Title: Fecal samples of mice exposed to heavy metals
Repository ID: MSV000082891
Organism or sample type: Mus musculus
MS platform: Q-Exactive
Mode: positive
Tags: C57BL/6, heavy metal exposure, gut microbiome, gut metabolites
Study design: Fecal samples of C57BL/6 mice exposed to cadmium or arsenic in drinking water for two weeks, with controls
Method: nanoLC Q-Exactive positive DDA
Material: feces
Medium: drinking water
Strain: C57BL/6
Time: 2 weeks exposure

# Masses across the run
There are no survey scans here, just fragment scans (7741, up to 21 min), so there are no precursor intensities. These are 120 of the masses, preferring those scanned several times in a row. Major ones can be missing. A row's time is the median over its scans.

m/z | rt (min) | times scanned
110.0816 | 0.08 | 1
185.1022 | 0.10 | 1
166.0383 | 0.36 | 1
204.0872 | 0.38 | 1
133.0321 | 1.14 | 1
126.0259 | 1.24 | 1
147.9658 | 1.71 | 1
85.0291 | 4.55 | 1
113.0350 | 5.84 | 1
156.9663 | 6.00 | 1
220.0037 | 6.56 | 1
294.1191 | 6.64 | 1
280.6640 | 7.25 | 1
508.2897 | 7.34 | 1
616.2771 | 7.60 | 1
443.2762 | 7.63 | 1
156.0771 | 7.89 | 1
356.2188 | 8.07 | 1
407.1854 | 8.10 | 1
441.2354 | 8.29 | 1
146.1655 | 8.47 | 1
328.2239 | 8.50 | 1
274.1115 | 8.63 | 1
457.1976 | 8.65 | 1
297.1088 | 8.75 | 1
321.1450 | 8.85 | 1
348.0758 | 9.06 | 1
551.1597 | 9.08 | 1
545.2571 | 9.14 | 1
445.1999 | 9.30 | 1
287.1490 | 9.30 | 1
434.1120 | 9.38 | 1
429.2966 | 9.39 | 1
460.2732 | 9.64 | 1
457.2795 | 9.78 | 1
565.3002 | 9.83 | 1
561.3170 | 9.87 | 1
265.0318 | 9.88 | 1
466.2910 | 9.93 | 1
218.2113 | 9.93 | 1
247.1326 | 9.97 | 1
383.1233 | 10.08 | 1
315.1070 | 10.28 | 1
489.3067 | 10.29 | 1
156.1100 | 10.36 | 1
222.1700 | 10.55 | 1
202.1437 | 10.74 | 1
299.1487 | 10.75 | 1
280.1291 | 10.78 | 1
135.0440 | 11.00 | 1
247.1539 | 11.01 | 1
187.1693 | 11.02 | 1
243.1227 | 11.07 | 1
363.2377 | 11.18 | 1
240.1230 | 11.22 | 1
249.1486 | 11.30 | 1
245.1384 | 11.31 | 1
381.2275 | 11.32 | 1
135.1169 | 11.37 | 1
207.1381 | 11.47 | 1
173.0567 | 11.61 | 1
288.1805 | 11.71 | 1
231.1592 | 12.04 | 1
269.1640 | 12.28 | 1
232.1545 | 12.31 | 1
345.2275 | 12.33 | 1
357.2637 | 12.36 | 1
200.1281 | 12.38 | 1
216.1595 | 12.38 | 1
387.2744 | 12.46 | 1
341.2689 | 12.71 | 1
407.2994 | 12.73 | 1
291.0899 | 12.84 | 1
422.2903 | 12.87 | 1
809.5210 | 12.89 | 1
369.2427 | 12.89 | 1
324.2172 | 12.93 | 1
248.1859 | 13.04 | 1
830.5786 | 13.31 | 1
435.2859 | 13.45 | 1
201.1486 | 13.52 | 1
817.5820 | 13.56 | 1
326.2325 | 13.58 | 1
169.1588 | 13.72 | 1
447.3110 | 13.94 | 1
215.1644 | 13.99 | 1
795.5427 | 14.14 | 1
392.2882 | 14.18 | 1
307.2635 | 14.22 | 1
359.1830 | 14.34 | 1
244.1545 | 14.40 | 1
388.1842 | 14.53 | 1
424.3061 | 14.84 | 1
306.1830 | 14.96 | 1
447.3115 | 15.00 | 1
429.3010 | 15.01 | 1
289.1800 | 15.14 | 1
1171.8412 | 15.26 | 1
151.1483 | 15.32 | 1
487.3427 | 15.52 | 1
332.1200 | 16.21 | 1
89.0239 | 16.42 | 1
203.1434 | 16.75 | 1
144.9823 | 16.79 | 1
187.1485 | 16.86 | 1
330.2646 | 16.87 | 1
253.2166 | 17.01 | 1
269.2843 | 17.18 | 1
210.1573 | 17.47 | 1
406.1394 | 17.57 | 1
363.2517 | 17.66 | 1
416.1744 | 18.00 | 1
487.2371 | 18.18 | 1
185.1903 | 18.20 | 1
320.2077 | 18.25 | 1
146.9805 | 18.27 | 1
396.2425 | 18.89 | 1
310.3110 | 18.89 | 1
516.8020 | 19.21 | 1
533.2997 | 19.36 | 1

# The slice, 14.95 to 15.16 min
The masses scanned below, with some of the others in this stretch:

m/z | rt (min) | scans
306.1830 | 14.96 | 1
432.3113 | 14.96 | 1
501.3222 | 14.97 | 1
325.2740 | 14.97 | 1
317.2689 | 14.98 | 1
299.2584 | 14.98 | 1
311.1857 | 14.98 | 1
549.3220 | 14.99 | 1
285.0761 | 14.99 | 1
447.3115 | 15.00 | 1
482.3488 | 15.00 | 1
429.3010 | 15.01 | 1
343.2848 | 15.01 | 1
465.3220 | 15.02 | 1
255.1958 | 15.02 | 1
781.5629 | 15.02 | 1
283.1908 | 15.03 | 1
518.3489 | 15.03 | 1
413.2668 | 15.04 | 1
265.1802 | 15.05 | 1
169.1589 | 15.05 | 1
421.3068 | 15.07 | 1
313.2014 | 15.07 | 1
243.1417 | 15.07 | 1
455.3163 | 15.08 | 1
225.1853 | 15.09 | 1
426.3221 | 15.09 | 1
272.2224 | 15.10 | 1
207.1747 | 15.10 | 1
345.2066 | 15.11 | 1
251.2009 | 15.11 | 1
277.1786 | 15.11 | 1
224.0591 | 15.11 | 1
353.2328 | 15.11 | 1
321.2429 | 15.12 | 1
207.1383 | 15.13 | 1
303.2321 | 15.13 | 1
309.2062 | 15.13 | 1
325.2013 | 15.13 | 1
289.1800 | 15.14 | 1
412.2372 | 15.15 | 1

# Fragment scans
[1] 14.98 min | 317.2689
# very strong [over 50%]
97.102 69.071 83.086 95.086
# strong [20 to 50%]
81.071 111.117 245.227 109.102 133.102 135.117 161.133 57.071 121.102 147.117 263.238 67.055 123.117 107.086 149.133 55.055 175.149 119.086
C18H37O4+; most likely C18H36O4 as [M+H]+. No structure assigned. Likely class: Fatty Acyls.
Peaks: 263.238 C18H31O+ (loss of 3 H2O); 245.227 C18H29+; 161.133 C12H17+; 149.133 C11H17+; 147.117 C11H15+; 135.117 C10H15+; 133.102 C10H13+; 123.117 C9H15+; 121.102 C9H13+; 119.086 C9H11+; 111.117 C8H15+; 109.102 C8H13+; 107.086 C8H11+; 97.102 C7H13+; 95.086 C7H11+; 83.086 C6H11+; 81.071 C6H9+; 69.071 C5H9+; 67.055 C5H7+; 57.071 C4H9+; 55.055 C4H7+

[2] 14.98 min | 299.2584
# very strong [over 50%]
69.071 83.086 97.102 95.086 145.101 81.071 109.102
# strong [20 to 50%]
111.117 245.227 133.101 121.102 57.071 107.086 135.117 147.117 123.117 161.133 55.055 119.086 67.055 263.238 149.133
Composition C18H35O3+; not identified further.
Peaks: 263.238 C18H31O+ (loss of 2 H2O); 245.227 C18H29+ (loss of 3 H2O); 161.133 C12H17+; 149.133 C11H17+; 147.117 C11H15+; 145.101 C11H13+; 135.117 C10H15+; 133.101 C10H13+; 123.117 C9H15+ (loss of C9H20O3); 121.102 C9H13+; 119.086 C9H11+; 111.117 C8H15+ (loss of C10H20O3); 109.102 C8H13+ (loss of C10H22O3); 107.086 C8H11+; 97.102 C7H13+; 95.086 C7H11+; 83.086 C6H11+; 81.071 C6H9+; 69.071 C5H9+; 67.055 C5H7+; 57.071 C4H9+; 55.055 C4H7+

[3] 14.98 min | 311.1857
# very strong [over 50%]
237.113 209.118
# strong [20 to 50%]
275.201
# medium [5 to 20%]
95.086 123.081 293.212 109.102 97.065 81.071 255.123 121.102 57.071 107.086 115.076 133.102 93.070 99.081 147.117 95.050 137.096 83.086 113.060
C17H27O5+; most likely C17H26O5 as [M+H]+. No structure assigned.
Peaks: 255.123 C13H19O5+ (loss of C4H8); 237.113 C13H17O4+ (loss of C4H10O); 209.118 C12H17O3+ (loss of C5H10O2); 147.117 C11H15+ (loss of C6H12O5); 137.096 C9H13O+ (loss of C8H14O4); 133.102 C10H13+ (loss of C7H14O5); 123.081 C8H11O+ (loss of C9H16O4); 121.102 C9H13+ (loss of C8H14O5); 115.076 C6H11O2+ (loss of C11H16O3); 113.060 C6H9O2+ (loss of C11H18O3); 109.102 C8H13+; 107.086 C8H11+; 99.081 C6H11O+; 97.065 C6H9O+; 95.086 C7H11+; 95.050 C6H7O+; 93.070 C7H9+; 83.086 C6H11+; 81.071 C6H9+; 57.071 C4H9+

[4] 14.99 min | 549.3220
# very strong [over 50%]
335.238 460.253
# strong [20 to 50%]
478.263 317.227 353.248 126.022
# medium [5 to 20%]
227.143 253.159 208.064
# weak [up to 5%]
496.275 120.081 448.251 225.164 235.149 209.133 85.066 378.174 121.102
Tentative composition C26H49N2O8S+. This ion alone may not settle the call.
Peaks: 496.275 C26H42NO6S+ (loss of 2 H2O + NH3); 478.263 C26H40NO5S+; 460.253 C26H38NO4S+; 317.227 C16H33N2O2S+; 227.143 C16H19O+; 126.022 C2H8NO3S+; 120.081 C8H10N+

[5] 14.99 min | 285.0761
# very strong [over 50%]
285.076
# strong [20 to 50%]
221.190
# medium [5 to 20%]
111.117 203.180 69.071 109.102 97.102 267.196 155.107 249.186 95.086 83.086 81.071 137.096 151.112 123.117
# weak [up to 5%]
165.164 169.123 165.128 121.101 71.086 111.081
By mass alone: 83.086 C6H11+, 81.071 C6H9+, 71.086 C5H11+, 69.071 C5H9+.

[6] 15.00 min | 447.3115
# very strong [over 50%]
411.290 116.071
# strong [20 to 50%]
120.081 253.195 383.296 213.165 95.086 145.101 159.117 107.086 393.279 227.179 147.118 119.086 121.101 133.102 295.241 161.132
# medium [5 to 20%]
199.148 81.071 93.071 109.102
Precursor loses 2 H2O to 411.290, 3 H2O to 393.279, CH2O2 + H2O to 383.296. By mass alone: 161.132 C12H17+, 159.117 C12H15+, 147.118 C11H15+, 145.101 C11H13+, 133.102 C10H13+, 121.101 C9H13+, 120.081 C8H10N+, 119.086 C9H11+, 116.071 C5H10NO2+, 109.102 C8H13+, 107.086 C8H11+, 95.086 C7H11+, 93.071 C7H9+, 81.071 C6H9+. Often a marker: 120.081 (phenylalanine immonium); isomers are possible.

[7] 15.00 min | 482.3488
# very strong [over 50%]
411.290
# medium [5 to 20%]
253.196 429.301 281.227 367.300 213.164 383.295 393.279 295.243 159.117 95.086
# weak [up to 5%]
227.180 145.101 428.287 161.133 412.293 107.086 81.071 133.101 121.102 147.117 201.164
Level 3: related to the [M+NH4]+ ion of trihydroxycholestanoic acid, CC(CCCC(C)C1CCC2C3C(O)CC4CC(O)CCC4(C)C3CC(O)C12C)C(=O)O, with +O -H2 (+13.9793 Da). So [M+NH4]+ of C27H44O6. Likely change: CH2 oxidized to a carbonyl. The formula is firmer than the structure.
Peaks: 429.301 C27H41O4+ (loss of 2 H2O + NH3); 411.290 C27H39O3+; 393.279 C27H37O2+; 253.196 C19H25+; 227.180 C17H23+; 213.164 C16H21+; 201.164 C15H21+; 161.133 C12H17+; 159.117 C12H15+; 147.117 C11H15+; 145.101 C11H13+; 133.101 C10H13+; 121.102 C9H13+; 107.086 C8H11+; 95.086 C7H11+; 81.071 C6H9+

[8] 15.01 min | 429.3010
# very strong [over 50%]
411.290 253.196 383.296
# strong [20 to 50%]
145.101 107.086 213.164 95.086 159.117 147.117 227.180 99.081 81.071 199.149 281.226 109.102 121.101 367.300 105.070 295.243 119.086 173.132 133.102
Elutes with scan 7, and together they fit one molecule, C27H44O6, as [M+NH4]+ there and [M+H-2H2O]+ here. The ion is then C27H41O4+.
Peaks: 411.290 C27H39O3+ (loss of H2O); 383.296 C26H39O2+ (loss of CH2O2); 367.300 C26H39O+ (loss of CH2O3); 295.243 C22H31+ (loss of C5H10O4); 281.226 C21H29+ (loss of C6H12O4); 253.196 C19H25+ (loss of C8H16O4); 227.180 C17H23+; 213.164 C16H21+; 199.149 C15H19+; 173.132 C13H17+; 159.117 C12H15+; 147.117 C11H15+; 145.101 C11H13+; 133.102 C10H13+; 121.101 C9H13+; 119.086 C9H11+; 109.102 C8H13+; 107.086 C8H11+; 105.070 C8H9+; 99.081 C6H11O+; 95.086 C7H11+; 81.071 C6H9+

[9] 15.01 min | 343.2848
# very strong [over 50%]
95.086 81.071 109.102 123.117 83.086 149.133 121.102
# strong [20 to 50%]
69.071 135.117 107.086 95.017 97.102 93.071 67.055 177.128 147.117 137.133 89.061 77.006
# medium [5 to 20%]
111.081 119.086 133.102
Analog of FA 18:1;O2; mass difference +28.0313, +C2H4. Formula C20H38O4, [M+H]+. Treat the relationship as a lead only.
Peaks: 149.133 C11H17+; 147.117 C11H15+; 137.133 C10H17+; 135.117 C10H15+; 133.102 C10H13+; 123.117 C9H15+; 121.102 C9H13+; 119.086 C9H11+; 111.081 C7H11O+; 109.102 C8H13+; 107.086 C8H11+; 97.102 C7H13+; 95.086 C7H11+; 93.071 C7H9+; 83.086 C6H11+; 81.071 C6H9+; 69.071 C5H9+; 67.055 C5H7+

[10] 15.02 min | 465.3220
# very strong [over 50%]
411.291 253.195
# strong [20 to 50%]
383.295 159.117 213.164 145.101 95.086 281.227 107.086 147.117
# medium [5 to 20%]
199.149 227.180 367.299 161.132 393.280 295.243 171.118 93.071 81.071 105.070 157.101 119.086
Elutes with scan 7, and the two masses fit one molecule, C27H44O6, as [M+NH4]+ there and [M+H]+ here. That would make the ion C27H45O6+.
Peaks: 411.291 C27H39O3+ (loss of 3 H2O); 393.280 C27H37O2+; 367.299 C26H39O+; 253.195 C19H25+; 227.180 C17H23+; 213.164 C16H21+; 199.149 C15H19+; 171.118 C13H15+; 161.132 C12H17+; 159.117 C12H15+; 157.101 C12H13+; 147.117 C11H15+; 145.101 C11H13+; 119.086 C9H11+; 107.086 C8H11+; 105.070 C8H9+; 95.086 C7H11+

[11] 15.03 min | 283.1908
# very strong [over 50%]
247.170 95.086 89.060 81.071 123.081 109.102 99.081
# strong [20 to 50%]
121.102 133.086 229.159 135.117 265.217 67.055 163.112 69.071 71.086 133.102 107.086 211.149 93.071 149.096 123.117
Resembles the [M+H-H2O]+ spectrum of FA 18:2;O3 (m/z 311.2217); the precursor differs by -C2H4. That gives C16H27O4+. The scaffold is a hypothesis.
Peaks: 247.170 C16H23O2+ (loss of 2 H2O); 229.159 C16H21O+ (loss of 3 H2O); 211.149 C16H19+; 163.112 C11H15O+ (loss of C5H12O3); 149.096 C10H13O+ (loss of C6H14O3); 135.117 C10H15+ (loss of C6H12O4); 133.102 C10H13+ (loss of C6H14O4); 123.117 C9H15+ (loss of C7H12O4); 123.081 C8H11O+ (loss of C8H16O3); 121.102 C9H13+ (loss of C7H14O4); 109.102 C8H13+ (loss of C8H14O4); 107.086 C8H11+ (loss of C8H16O4); 95.086 C7H11+ (loss of C9H16O4); 93.071 C7H9+ (loss of C9H18O4); 81.071 C6H9+; 69.071 C5H9+; 67.055 C5H7+

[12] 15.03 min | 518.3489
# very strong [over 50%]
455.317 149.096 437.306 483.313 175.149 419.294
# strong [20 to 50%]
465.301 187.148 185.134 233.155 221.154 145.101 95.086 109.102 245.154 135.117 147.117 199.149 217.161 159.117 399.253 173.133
C30H48NO6+; most likely C30H44O6 as [M+NH4]+. No structure assigned.
Peaks: 483.313 C30H43O5+ (loss of H2O + NH3); 465.301 C30H41O4+ (loss of 2 H2O + NH3); 455.317 C29H43O4+ (loss of CH5NO2); 437.306 C29H41O3+; 419.294 C29H39O2+; 399.253 C25H35O4+ (loss of C5H13NO2); 245.154 C16H21O2+; 233.155 C15H21O2+; 221.154 C14H21O2+; 199.149 C15H19+; 187.148 C14H19+; 185.134 C14H17+; 175.149 C13H19+; 173.133 C13H17+; 159.117 C12H15+; 149.096 C10H13O+; 147.117 C11H15+; 145.101 C11H13+; 135.117 C10H15+; 109.102 C8H13+; 95.086 C7H11+

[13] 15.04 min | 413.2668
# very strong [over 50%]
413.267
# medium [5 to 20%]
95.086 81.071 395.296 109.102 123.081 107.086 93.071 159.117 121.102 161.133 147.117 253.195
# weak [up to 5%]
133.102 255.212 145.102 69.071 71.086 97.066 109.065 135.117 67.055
C24H38NaO4+; most likely C24H38O4 as [M+Na]+. No structure assigned.
Structure candidates for C24H38O4 [M+Na]+, most likely first: CC(CCC(=O)O)C1CCC2C3CC(=O)C4CC(O)CCC4(C)C3CCC12C 8%; 3alpha,7beta-Dihydroxy-5beta-chol-22-en-24-oic Acid, CC(C=CC(=O)O)C1CCC2C3C(O)CC4CC(O)CCC4(C)C3CCC12C 6%; 12alpha-hydroxy-3-oxo-5beta-cholan-24-oate, CC(CCC(=O)O)C1CCC2C3CCC4CC(=O)CCC4(C)C3CC(O)C12C 3%; not listed 83%
Peaks: 413.267 C24H38NaO4+ precursor; 255.212 C19H27+ (loss of C5H11NaO4); 253.195 C19H25+; 161.133 C12H17+; 159.117 C12H15+; 147.117 C11H15+; 145.102 C11H13+; 135.117 C10H15+; 133.102 C10H13+; 123.081 C8H11O+; 121.102 C9H13+; 109.102 C8H13+; 109.065 C7H9O+; 107.086 C8H11+; 97.066 C6H9O+; 95.086 C7H11+; 93.071 C7H9+; 81.071 C6H9+; 71.086 C5H11+; 69.071 C5H9+; 67.055 C5H7+

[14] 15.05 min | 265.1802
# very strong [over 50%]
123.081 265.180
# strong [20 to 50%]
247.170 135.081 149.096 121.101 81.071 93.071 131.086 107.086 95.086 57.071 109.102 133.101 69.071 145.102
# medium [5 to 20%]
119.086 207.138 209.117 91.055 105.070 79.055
Composition C16H25O3+; not identified further.
Peaks: 265.180 C16H25O3+ precursor; 247.170 C16H23O2+ (loss of H2O); 209.117 C12H17O3+ (loss of C4H8); 207.138 C13H19O2+ (loss of C3H6O); 149.096 C10H13O+ (loss of C6H12O2); 145.102 C11H13+ (loss of C5H12O3); 135.081 C9H11O+ (loss of C7H14O2); 133.101 C10H13+ (loss of C6H12O3); 131.086 C10H11+ (loss of C6H14O3); 123.081 C8H11O+ (loss of C8H14O2); 121.101 C9H13+ (loss of C7H12O3); 119.086 C9H11+ (loss of C7H14O3); 109.102 C8H13+ (loss of C8H12O3); 107.086 C8H11+ (loss of C8H14O3); 105.070 C8H9+ (loss of C8H16O3); 95.086 C7H11+ (loss of C9H14O3); 93.071 C7H9+ (loss of C9H16O3); 91.055 C7H7+ (loss of C9H18O3); 81.071 C6H9+ (loss of C10H16O3); 79.055 C6H7+ (loss of C10H18O3); 69.071 C5H9+ (loss of C11H16O3); 57.071 C4H9+

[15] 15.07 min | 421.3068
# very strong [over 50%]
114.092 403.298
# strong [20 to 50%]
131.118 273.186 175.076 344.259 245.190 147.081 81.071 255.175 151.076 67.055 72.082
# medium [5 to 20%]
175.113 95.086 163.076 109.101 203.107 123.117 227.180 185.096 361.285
C24H41N2O4+; most likely C24H40N2O4 as [M+H]+. No structure assigned.
Peaks: 403.298 C24H39N2O3+ (loss of H2O); 361.285 C22H37N2O2+ (loss of C2H4O2); 344.259 C22H34NO2+ (loss of C2H7NO2); 273.186 C18H25O2+ (loss of C6H16N2O2); 245.190 C17H25O+ (loss of C7H16N2O3); 227.180 C17H23+ (loss of C7H18N2O4); 203.107 C13H15O2+; 185.096 C13H13O+; 175.113 C12H15O+; 175.076 C11H11O2+; 163.076 C10H11O2+; 151.076 C9H11O2+; 147.081 C10H11O+; 131.118 C6H15N2O+; 123.117 C9H15+; 114.092 C6H12NO+; 109.101 C8H13+; 95.086 C7H11+; 81.071 C6H9+; 72.082 C4H10N+; 67.055 C5H7+

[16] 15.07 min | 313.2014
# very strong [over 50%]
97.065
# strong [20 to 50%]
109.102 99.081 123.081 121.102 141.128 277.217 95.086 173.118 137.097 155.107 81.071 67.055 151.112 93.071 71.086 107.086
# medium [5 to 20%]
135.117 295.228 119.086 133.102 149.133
C17H29O5+; most likely C17H28O5 as [M+H]+. No structure assigned.
Peaks: 173.118 C9H17O3+ (loss of C8H12O2); 155.107 C9H15O2+ (loss of C8H14O3); 151.112 C10H15O+ (loss of C7H14O4); 149.133 C11H17+ (loss of C6H12O5); 141.128 C9H17O+ (loss of C8H12O4); 137.097 C9H13O+ (loss of C8H16O4); 135.117 C10H15+ (loss of C7H14O5); 133.102 C10H13+ (loss of C7H16O5); 123.081 C8H11O+ (loss of C9H18O4); 121.102 C9H13+ (loss of C8H16O5); 119.086 C9H11+ (loss of C8H18O5); 109.102 C8H13+; 107.086 C8H11+; 99.081 C6H11O+; 97.065 C6H9O+; 95.086 C7H11+; 93.071 C7H9+; 81.071 C6H9+; 71.086 C5H11+; 67.055 C5H7+

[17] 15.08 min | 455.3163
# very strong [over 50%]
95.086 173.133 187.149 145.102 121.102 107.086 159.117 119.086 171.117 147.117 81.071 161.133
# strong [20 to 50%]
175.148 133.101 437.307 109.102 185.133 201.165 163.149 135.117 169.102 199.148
Level 3: related to the [M+H-H2O]+ ion of Asiatic Acid, CC1CCC2(C(=O)O)CCC3(C)C(=CCC4C5(C)CC(O)C(O)C(C)(CO)C5CCC43C)C2C1C, with -CH4 (-16.0313 Da). Ion formula C29H43O4+. The formula is firmer than the structure.
Peaks: 437.307 C29H41O3+ (loss of H2O); 201.165 C15H21+; 199.148 C15H19+; 187.149 C14H19+; 185.133 C14H17+; 175.148 C13H19+; 173.133 C13H17+; 171.117 C13H15+; 163.149 C12H19+; 161.133 C12H17+; 159.117 C12H15+; 147.117 C11H15+; 145.102 C11H13+; 135.117 C10H15+; 133.101 C10H13+; 121.102 C9H13+; 119.086 C9H11+; 109.102 C8H13+; 107.086 C8H11+; 95.086 C7H11+; 81.071 C6H9+

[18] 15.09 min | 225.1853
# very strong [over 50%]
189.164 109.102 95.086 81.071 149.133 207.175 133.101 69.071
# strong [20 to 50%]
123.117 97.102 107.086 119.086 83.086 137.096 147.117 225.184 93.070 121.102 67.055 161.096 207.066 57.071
Composition C14H25O2+; not identified further.
Peaks: 225.184 C14H25O2+ precursor; 207.175 C14H23O+ (loss of H2O); 189.164 C14H21+ (loss of 2 H2O); 149.133 C11H17+ (loss of C3H8O2); 147.117 C11H15+; 137.096 C9H13O+ (loss of C5H12O); 123.117 C9H15+ (loss of C5H10O2); 121.102 C9H13+ (loss of C5H12O2); 119.086 C9H11+; 109.102 C8H13+ (loss of C6H12O2); 107.086 C8H11+ (loss of C6H14O2); 97.102 C7H13+ (loss of C7H12O2); 95.086 C7H11+ (loss of C7H14O2); 93.070 C7H9+ (loss of C7H16O2); 83.086 C6H11+ (loss of C8H14O2); 81.071 C6H9+ (loss of C8H16O2); 69.071 C5H9+ (loss of C9H16O2); 67.055 C5H7+ (loss of C9H18O2); 57.071 C4H9+ (loss of C10H16O2)

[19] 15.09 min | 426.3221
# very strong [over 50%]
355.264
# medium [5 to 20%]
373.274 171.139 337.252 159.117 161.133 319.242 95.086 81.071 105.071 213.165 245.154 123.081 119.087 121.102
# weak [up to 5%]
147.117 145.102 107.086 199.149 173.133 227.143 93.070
Formula C24H40O5, ion [M+NH4]+. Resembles cholic acid (C1CC(C(C)CCC(=O)O)C2(C)C(O)CC3C(C(O)CC4CC(O)CCC43C)C12) but not peak for peak; possibly an isomer. Compound class: Steroids and steroid derivatives.
Peaks: 373.274 C24H37O3+ (loss of 2 H2O + NH3); 355.264 C24H35O2+; 337.252 C24H33O+; 227.143 C16H19O+; 213.165 C16H21+; 199.149 C15H19+; 173.133 C13H17+; 161.133 C12H17+; 159.117 C12H15+; 147.117 C11H15+; 145.102 C11H13+; 121.102 C9H13+; 119.087 C9H11+; 107.086 C8H11+; 105.071 C8H9+; 95.086 C7H11+; 93.070 C7H9+; 81.071 C6H9+

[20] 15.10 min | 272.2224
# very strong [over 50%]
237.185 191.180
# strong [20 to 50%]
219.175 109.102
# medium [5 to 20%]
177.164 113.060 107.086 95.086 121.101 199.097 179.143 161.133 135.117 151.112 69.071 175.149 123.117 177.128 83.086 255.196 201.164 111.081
C15H30NO3+; most likely C15H26O3 as [M+NH4]+. No structure assigned.
Peaks: 255.196 C15H27O3+ (loss of NH3); 237.185 C15H25O2+ (loss of H2O + NH3); 219.175 C15H23O+ (loss of 2 H2O + NH3); 201.164 C15H21+; 191.180 C14H23+; 179.143 C12H19O+; 177.164 C13H21+; 177.128 C12H17O+; 175.149 C13H19+; 161.133 C12H17+; 135.117 C10H15+; 123.117 C9H15+ (loss of C6H15NO3); 121.101 C9H13+; 113.060 C6H9O2+ (loss of C9H21NO); 111.081 C7H11O+ (loss of C8H19NO2); 109.102 C8H13+ (loss of C7H17NO3); 107.086 C8H11+; 95.086 C7H11+ (loss of C8H19NO3); 83.086 C6H11+ (loss of C9H19NO3); 69.071 C5H9+

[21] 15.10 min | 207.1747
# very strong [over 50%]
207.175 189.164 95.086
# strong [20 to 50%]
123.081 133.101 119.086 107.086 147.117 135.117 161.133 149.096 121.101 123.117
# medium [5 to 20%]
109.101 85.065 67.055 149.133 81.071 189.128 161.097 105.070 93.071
Composition C14H23O+; not identified further.
Peaks: 207.175 C14H23O+ precursor; 189.164 C14H21+ (loss of H2O); 161.133 C12H17+ (loss of C2H6O); 149.133 C11H17+ (loss of C3H6O); 149.096 C10H13O+ (loss of C4H10); 147.117 C11H15+ (loss of C3H8O); 135.117 C10H15+ (loss of C4H8O); 133.101 C10H13+ (loss of C4H10O); 123.117 C9H15+ (loss of C5H8O); 123.081 C8H11O+ (loss of C6H12); 121.101 C9H13+ (loss of C5H10O); 119.086 C9H11+ (loss of C5H12O); 109.101 C8H13+ (loss of C6H10O); 107.086 C8H11+ (loss of C6H12O); 105.070 C8H9+ (loss of C6H14O); 95.086 C7H11+ (loss of C7H12O); 93.071 C7H9+ (loss of C7H14O); 85.065 C5H9O+ (loss of C9H14); 81.071 C6H9+ (loss of C8H14O); 67.055 C5H7+ (loss of C9H16O)

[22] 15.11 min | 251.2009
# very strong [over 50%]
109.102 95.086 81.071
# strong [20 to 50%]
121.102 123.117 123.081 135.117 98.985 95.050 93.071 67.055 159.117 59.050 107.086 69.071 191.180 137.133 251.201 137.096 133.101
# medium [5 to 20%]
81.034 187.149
Composition C16H27O2+; not identified further.
Peaks: 251.201 C16H27O2+ precursor; 191.180 C14H23+ (loss of C2H4O2); 187.149 C14H19+; 137.133 C10H17+ (loss of C6H10O2); 137.096 C9H13O+ (loss of C7H14O); 135.117 C10H15+ (loss of C6H12O2); 133.101 C10H13+ (loss of C6H14O2); 123.117 C9H15+ (loss of C7H12O2); 123.081 C8H11O+ (loss of C8H16O); 121.102 C9H13+ (loss of C7H14O2); 109.102 C8H13+ (loss of C8H14O2); 107.086 C8H11+ (loss of C8H16O2); 95.086 C7H11+ (loss of C9H16O2); 95.050 C6H7O+ (loss of C10H20O); 93.071 C7H9+ (loss of C9H18O2); 81.071 C6H9+ (loss of C10H18O2); 81.034 C5H5O+ (loss of C11H22O); 69.071 C5H9+ (loss of C11H18O2); 67.055 C5H7+ (loss of C11H20O2); 59.050 C3H7O+ (loss of C13H20O)

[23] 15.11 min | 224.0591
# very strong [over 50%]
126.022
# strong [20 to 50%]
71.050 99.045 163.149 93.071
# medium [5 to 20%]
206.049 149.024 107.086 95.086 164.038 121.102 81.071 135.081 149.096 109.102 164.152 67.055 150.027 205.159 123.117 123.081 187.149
C7H14NO5S+; most likely C7H13NO5S as [M+H]+. No structure assigned.
Structure candidates for C7H13NO5S [M+H]+, most likely first: 2-(4-oxopentanoylamino)ethanesulfonic acid, CC(=O)CCC(=O)NCCS(=O)(=O)O (in silico) 13%; not listed 87%
Peaks: 206.049 C7H12NO4S+ (loss of H2O); 164.038 C5H10NO3S+ (loss of C2H4O2); 126.022 C2H8NO3S+ (loss of C5H6O2); 99.045 C5H7O2+ (loss of C2H7NO3S); 95.086 C7H11+ (loss of H3NO5S); 93.071 C7H9+; 81.071 C6H9+ (loss of CH5NO5S); 71.050 C4H7O+ (loss of C3H7NO4S); 67.055 C5H7+ (loss of C2H7NO5S)

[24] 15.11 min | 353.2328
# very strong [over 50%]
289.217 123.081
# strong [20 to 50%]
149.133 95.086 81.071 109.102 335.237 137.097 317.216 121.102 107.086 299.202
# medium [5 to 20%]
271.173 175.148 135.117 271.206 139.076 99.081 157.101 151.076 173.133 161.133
C20H33O5+; most likely C20H32O5 as [M+H]+. No structure assigned. Likely class: Prenol lipids.
Peaks: 299.202 C20H27O2+ (loss of 3 H2O); 289.217 C19H29O2+ (loss of CH2O2 + H2O); 271.206 C19H27O+; 175.148 C13H19+ (loss of C7H14O5); 173.133 C13H17+ (loss of C7H16O5); 161.133 C12H17+ (loss of C8H16O5); 157.101 C12H13+; 151.076 C9H11O2+; 149.133 C11H17+; 139.076 C8H11O2+; 137.097 C9H13O+; 135.117 C10H15+; 123.081 C8H11O+; 121.102 C9H13+; 109.102 C8H13+; 107.086 C8H11+; 99.081 C6H11O+; 95.086 C7H11+; 81.071 C6H9+

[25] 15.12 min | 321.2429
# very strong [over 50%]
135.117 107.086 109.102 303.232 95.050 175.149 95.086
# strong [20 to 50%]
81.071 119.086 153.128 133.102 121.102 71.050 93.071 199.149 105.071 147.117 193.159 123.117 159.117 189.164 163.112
C20H33O3+; most likely C20H32O3 as [M+H]+. No structure assigned.
Peaks: 303.232 C20H31O2+ (loss of H2O); 193.159 C13H21O+ (loss of C7H12O2); 189.164 C14H21+ (loss of C6H12O3); 175.149 C13H19+ (loss of C7H14O3); 163.112 C11H15O+ (loss of C9H18O2); 159.117 C12H15+ (loss of C8H18O3); 153.128 C10H17O+ (loss of C10H16O2); 147.117 C11H15+ (loss of C9H18O3); 135.117 C10H15+ (loss of C10H18O3); 133.102 C10H13+ (loss of C10H20O3); 123.117 C9H15+ (loss of C11H18O3); 121.102 C9H13+; 119.086 C9H11+; 109.102 C8H13+; 107.086 C8H11+; 105.071 C8H9+; 95.086 C7H11+; 95.050 C6H7O+; 93.071 C7H9+; 81.071 C6H9+; 71.050 C4H7O+

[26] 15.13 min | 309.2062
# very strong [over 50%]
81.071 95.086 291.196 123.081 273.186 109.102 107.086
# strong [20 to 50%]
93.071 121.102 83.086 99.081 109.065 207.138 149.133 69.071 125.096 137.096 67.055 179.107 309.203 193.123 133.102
Composition C18H29O4+; not identified further.
Peaks: 291.196 C18H27O3+ (loss of H2O); 273.186 C18H25O2+ (loss of 2 H2O); 207.138 C13H19O2+ (loss of C5H10O2); 193.123 C12H17O2+ (loss of C6H12O2); 179.107 C11H15O2+ (loss of C7H14O2); 149.133 C11H17+ (loss of C7H12O4); 137.096 C9H13O+ (loss of C9H16O3); 133.102 C10H13+ (loss of C8H16O4); 125.096 C8H13O+ (loss of C10H16O3); 123.081 C8H11O+ (loss of C10H18O3); 121.102 C9H13+ (loss of C9H16O4); 109.102 C8H13+; 109.065 C7H9O+; 107.086 C8H11+; 99.081 C6H11O+; 95.086 C7H11+; 93.071 C7H9+; 83.086 C6H11+; 81.071 C6H9+; 69.071 C5H9+; 67.055 C5H7+

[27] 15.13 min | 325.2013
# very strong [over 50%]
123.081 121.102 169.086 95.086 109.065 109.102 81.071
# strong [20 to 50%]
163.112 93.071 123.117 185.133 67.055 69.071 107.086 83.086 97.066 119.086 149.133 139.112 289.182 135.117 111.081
Composition C18H29O5+; not identified further.
Peaks: 289.182 C18H25O3+ (loss of 2 H2O); 169.086 C9H13O3+ (loss of C9H16O2); 163.112 C11H15O+ (loss of C7H14O4); 149.133 C11H17+ (loss of C7H12O5); 139.112 C9H15O+ (loss of C9H14O4); 135.117 C10H15+ (loss of C8H14O5); 123.117 C9H15+; 123.081 C8H11O+; 121.102 C9H13+; 119.086 C9H11+; 111.081 C7H11O+; 109.102 C8H13+; 109.065 C7H9O+; 107.086 C8H11+; 97.066 C6H9O+; 95.086 C7H11+; 93.071 C7H9+; 83.086 C6H11+; 81.071 C6H9+; 69.071 C5H9+; 67.055 C5H7+

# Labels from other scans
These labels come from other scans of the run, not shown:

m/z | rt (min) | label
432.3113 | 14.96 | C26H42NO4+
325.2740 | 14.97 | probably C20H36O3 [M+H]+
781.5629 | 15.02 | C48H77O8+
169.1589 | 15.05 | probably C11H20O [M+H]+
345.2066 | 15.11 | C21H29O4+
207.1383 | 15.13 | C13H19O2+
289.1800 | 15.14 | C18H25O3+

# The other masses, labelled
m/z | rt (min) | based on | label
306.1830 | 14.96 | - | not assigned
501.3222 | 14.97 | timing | probably [M+H]+ of the molecule that gives 518.3489 (C30H44O6)
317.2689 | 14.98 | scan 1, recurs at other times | probably C18H36O4 [M+H]+ (perhaps background, or a peak's tail)
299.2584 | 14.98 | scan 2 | C18H35O3+
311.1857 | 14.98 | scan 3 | probably C17H26O5 [M+H]+
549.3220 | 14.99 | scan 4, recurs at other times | tentatively C26H49N2O8S+ (perhaps background, or a peak's tail)
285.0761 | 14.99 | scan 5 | not assigned
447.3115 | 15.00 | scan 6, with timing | probably [M+H-H2O]+ of the molecule that gives 482.3488 (C27H44O6)
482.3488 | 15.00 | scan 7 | probably C27H44O6 [M+NH4]+
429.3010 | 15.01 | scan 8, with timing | probably [M+H-2H2O]+ of the molecule that gives 482.3488 (C27H44O6)
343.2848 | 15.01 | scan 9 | probably C20H38O4 [M+H]+
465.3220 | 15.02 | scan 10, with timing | probably [M+H]+ of the molecule that gives 482.3488 (C27H44O6)
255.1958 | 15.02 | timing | probably [M+H]+ of the molecule that gives 272.2224 (C15H26O3)
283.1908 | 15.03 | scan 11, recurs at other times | C16H27O4+ (perhaps background, or a peak's tail)
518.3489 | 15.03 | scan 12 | probably C30H44O6 [M+NH4]+
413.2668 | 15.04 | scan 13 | probably C24H38O4 [M+Na]+
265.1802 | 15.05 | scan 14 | C16H25O3+
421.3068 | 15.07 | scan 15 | probably C24H40N2O4 [M+H]+
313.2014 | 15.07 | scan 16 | probably C17H28O5 [M+H]+
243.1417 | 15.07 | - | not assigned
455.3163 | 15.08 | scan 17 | C29H43O4+
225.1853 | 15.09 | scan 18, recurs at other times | C14H25O2+ (perhaps background, or a peak's tail)
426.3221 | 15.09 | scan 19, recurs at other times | tentatively cholic acid or an isomer, C24H40O5 [M+NH4]+ (perhaps background, or a peak's tail)
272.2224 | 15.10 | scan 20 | probably C15H26O3 [M+NH4]+
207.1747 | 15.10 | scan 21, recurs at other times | C14H23O+ (perhaps background, or a peak's tail)
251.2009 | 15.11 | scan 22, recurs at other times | C16H27O2+ (perhaps background, or a peak's tail)
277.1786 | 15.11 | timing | probably [M+Na]+ of the molecule that gives 272.2224 (C15H26O3)
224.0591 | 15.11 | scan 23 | probably C7H13NO5S [M+H]+
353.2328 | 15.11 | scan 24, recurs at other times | probably C20H32O5 [M+H]+ (perhaps background, or a peak's tail)
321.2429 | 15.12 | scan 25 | probably C20H32O3 [M+H]+
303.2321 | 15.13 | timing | probably [M+H-H2O]+ of the molecule that gives 321.2429 (C20H32O3)
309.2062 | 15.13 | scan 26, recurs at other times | C18H29O4+ (perhaps background, or a peak's tail)
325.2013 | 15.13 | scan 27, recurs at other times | C18H29O5+ (perhaps background, or a peak's tail)
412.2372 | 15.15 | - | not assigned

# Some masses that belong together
- At 15.00 min, 4 masses probably come from one molecule, C27H44O6: 482.3488 [M+NH4]+, 465.3220 [M+H]+, 447.3115 [M+H-H2O]+ and 429.3010 [M+H-2H2O]+.
- At 15.03 min, 2 masses probably come from one molecule, C30H44O6: 518.3489 [M+NH4]+ and 501.3222 [M+H]+.
- At 15.10 min, 3 masses probably come from one molecule, C15H26O3: 272.2224 [M+NH4]+, 255.1958 [M+H]+ and 277.1786 [M+Na]+.
- At 15.12 min, 2 masses probably come from one molecule, C20H32O3: 321.2429 [M+H]+ and 303.2321 [M+H-H2O]+.